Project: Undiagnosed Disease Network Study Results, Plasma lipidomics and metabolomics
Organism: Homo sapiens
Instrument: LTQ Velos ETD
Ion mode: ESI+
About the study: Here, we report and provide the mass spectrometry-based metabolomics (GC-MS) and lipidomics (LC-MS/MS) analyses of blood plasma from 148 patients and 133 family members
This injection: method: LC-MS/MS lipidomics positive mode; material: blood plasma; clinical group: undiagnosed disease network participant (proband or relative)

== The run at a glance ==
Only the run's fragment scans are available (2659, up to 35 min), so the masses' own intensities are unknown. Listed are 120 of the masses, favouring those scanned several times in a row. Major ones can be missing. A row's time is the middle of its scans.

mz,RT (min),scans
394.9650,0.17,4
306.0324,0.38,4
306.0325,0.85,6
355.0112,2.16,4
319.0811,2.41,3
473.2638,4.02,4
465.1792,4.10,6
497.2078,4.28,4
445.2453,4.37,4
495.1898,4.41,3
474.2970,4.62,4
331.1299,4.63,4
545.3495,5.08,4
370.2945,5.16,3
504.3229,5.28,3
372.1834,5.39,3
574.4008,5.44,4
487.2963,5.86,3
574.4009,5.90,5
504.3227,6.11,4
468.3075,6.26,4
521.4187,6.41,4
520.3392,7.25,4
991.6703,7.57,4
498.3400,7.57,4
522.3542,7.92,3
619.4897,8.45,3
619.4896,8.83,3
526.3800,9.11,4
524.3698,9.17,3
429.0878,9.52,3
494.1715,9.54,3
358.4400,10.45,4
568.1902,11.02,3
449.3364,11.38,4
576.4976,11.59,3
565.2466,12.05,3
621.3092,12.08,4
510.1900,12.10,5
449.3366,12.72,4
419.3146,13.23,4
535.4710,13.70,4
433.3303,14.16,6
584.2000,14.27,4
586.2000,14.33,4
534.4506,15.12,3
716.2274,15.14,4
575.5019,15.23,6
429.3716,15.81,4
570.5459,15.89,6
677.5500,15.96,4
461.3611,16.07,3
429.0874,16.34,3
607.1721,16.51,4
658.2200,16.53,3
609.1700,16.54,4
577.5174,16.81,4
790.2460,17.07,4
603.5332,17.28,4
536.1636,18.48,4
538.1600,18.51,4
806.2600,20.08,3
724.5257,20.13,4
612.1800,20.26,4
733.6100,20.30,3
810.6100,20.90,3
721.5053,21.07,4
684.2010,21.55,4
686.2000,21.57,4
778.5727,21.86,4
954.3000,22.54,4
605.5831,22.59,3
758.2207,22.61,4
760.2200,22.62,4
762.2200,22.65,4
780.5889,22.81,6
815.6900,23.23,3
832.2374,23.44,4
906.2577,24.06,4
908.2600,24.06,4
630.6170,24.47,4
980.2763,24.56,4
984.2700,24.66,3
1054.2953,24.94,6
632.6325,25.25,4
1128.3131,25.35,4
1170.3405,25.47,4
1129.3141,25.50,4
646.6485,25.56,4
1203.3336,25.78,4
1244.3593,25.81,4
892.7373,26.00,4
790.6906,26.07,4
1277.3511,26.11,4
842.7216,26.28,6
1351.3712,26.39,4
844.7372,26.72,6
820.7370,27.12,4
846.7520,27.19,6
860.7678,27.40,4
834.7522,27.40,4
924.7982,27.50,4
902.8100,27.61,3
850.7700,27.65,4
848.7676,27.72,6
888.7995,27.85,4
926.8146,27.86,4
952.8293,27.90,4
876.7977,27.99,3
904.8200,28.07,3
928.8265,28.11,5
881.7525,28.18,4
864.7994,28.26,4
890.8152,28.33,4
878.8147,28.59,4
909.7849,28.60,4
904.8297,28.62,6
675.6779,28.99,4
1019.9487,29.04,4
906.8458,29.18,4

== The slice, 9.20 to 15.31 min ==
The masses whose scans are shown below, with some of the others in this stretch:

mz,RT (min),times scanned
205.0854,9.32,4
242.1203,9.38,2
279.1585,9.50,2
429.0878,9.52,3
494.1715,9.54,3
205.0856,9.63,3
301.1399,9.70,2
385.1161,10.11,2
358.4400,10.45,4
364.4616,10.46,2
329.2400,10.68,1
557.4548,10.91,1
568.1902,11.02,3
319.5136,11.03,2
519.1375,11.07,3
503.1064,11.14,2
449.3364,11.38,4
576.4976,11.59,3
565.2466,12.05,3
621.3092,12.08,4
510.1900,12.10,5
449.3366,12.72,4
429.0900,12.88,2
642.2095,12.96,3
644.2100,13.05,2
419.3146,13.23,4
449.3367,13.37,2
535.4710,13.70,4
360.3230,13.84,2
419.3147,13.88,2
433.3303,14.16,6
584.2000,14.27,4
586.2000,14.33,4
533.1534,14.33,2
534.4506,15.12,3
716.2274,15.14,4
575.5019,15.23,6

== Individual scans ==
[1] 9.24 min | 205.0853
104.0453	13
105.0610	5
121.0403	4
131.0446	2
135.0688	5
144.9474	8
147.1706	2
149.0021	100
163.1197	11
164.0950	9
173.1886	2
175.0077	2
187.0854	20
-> Best ion formula, uncertain: C12H13O3+. This scan alone may not settle the call. Much of the strong signal is not assigned to this ion.

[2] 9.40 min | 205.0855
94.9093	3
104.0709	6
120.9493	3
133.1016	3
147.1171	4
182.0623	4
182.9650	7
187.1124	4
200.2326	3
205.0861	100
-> Best ion formula, uncertain: C12H13O3+. This scan alone may not settle the call.

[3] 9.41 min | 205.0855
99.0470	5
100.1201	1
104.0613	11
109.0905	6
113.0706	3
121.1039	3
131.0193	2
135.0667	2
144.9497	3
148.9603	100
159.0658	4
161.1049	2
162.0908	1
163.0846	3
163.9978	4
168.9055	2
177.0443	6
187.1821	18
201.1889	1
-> Likely inorganic or metal-containing ion. This scan alone may not settle the call.

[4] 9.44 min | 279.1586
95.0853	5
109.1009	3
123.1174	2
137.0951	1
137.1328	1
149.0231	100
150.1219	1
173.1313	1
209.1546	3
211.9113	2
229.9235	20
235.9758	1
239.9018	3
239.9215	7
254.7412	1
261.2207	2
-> C16H23O4+; most likely C16H22O4 as [M+H]+. No structure assigned. This scan alone may not settle the call.
Possible structures for C16H22O4 [M+H]+ (probability): Dibutyl phthalate, CCCCOC(=O)c1ccccc1C(=O)OCCCC: 0.27 | Diisobutyl phthalate, CC(C)COC(=O)c1ccccc1C(=O)OCC(C)C: 0.07 | Octyl hydrogen phthalate, CCCCCCCCOC(=O)c1ccccc1C(=O)O: 0.06 | none of these: 0.60
Peak assignments: m/z 149.0231 C8H5O3+ loss of C8H18O | m/z 95.0853 C7H11+ loss of C9H12O4

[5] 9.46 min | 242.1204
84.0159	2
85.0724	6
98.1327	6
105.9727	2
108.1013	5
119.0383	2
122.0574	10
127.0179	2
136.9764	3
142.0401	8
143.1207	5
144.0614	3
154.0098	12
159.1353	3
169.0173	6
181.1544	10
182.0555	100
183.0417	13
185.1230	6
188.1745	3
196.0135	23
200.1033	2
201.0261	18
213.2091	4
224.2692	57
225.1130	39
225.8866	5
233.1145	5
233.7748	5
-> Best ion formula, uncertain: C12H20NO2S+. This scan alone may not settle the call. Much of the strong signal is not assigned to this ion.

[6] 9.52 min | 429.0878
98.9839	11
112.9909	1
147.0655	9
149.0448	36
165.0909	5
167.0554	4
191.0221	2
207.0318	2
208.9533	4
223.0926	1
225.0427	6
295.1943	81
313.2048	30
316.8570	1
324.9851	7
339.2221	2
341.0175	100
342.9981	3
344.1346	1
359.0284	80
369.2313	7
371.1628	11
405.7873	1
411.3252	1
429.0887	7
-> Likely siloxane background ion.

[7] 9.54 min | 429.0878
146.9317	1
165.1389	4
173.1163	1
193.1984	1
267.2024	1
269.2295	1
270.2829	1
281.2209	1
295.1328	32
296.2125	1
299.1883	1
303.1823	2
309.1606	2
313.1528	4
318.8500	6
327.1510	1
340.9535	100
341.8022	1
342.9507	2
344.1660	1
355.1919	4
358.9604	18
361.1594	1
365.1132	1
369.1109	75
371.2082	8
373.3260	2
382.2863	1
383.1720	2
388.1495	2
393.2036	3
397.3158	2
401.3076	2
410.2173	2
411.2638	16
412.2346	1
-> Likely siloxane background ion. This scan alone may not settle the call.

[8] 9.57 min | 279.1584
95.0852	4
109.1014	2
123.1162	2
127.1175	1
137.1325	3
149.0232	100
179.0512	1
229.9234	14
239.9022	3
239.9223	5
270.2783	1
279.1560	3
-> C16H23O4+; most likely C16H22O4 as [M+H]+. No structure assigned. Likely class: Benzene and substituted derivatives.
Peak assignments: m/z 279.1560 C16H23O4+ (precursor) | m/z 149.0232 C8H5O3+ loss of C8H18O

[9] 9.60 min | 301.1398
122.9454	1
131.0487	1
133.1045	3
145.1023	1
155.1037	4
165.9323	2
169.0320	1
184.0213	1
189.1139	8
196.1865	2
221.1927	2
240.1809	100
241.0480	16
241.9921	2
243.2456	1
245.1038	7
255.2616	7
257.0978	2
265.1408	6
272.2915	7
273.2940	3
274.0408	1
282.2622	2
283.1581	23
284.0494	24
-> Composition C16H22NaO4+; not identified further. This ion alone may not settle the call. Much of the strong signal is not assigned to this ion.

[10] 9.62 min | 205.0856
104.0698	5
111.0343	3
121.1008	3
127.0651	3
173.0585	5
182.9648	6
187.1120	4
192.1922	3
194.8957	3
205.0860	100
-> Best ion formula, uncertain: C12H13O3+. This scan alone may not settle the call.

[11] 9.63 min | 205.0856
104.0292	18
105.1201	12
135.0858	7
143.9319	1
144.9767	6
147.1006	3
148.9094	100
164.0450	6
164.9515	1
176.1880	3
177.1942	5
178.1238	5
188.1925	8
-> Best ion formula, uncertain: C12H13O3+. This scan alone may not settle the call. Much of the strong signal is not assigned to this ion.

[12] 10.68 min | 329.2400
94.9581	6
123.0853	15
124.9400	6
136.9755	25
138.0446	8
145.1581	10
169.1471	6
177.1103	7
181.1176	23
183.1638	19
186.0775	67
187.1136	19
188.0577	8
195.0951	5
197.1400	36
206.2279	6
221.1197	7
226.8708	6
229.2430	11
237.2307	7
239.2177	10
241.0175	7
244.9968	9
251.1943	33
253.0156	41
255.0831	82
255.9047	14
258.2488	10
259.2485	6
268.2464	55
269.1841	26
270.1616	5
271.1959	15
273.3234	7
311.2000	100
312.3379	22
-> Losses from the precursor: C6H6 to 251.1943. By mass alone: 145.1581 C9H21O+.

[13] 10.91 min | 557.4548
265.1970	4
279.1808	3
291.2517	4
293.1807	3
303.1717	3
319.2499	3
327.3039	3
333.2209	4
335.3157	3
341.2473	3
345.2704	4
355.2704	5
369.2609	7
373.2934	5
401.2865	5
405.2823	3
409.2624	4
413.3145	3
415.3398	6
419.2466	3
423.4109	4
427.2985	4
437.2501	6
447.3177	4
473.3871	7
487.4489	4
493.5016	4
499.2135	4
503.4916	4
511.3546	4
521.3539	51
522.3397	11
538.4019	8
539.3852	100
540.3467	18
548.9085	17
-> Best ion formula, uncertain: C36H61O4+. Much of the strong signal is not assigned to this ion.

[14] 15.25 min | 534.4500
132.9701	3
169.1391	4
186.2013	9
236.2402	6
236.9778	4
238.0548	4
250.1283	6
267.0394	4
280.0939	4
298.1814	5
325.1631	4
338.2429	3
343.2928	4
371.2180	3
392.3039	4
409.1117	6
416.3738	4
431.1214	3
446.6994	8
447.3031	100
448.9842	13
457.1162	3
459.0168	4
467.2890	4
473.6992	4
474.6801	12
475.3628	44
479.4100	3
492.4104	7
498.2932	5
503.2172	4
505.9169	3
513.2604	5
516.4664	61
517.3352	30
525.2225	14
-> Best ion formula, uncertain: C33H60NO4+. This scan alone may not settle the call. Much of the strong signal is not assigned to this ion.

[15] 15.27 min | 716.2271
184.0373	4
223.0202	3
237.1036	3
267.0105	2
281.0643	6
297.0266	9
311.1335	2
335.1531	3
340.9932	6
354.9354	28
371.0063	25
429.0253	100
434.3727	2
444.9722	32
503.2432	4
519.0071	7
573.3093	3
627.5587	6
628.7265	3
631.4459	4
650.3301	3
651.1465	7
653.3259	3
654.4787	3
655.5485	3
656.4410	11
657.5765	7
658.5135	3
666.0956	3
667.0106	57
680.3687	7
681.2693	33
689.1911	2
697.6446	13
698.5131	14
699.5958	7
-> Likely siloxane background ion. This scan alone may not settle the call.

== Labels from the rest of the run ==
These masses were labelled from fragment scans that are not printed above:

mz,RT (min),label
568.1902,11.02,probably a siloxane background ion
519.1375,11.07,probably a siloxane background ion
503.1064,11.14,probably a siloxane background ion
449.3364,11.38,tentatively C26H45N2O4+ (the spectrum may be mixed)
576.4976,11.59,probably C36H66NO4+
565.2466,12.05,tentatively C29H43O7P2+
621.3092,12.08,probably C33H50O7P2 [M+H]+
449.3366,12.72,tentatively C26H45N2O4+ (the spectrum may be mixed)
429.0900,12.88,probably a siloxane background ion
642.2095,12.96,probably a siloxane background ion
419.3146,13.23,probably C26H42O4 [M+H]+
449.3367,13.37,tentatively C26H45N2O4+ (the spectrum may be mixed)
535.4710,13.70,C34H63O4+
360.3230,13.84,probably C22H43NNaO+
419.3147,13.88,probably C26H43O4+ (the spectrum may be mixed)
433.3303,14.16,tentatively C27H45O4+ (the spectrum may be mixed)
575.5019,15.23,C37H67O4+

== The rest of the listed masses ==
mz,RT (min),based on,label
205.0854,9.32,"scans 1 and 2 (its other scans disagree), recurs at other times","tentatively C12H13O3+ (the spectrum may be mixed) (perhaps background, or a peak's tail)"
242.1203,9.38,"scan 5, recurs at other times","tentatively C12H20NO2S+ (the spectrum may be mixed) (perhaps background, or a peak's tail)"
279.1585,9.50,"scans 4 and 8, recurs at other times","probably C16H22O4 [M+H]+ (perhaps background, or a peak's tail)"
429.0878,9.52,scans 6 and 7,probably a siloxane background ion
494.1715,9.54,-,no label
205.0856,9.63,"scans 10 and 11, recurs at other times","tentatively C12H13O3+ (perhaps background, or a peak's tail)"
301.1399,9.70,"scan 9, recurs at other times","probably C16H22NaO4+ (the spectrum may be mixed) (perhaps background, or a peak's tail)"
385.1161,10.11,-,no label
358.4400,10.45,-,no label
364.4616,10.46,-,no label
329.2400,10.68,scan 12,no label
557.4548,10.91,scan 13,tentatively C36H61O4+ (the spectrum may be mixed)
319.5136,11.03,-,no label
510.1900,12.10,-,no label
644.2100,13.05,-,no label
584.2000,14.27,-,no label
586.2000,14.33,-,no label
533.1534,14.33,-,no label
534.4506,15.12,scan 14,tentatively C33H60NO4+ (the spectrum may be mixed)
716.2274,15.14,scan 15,probably a siloxane background ion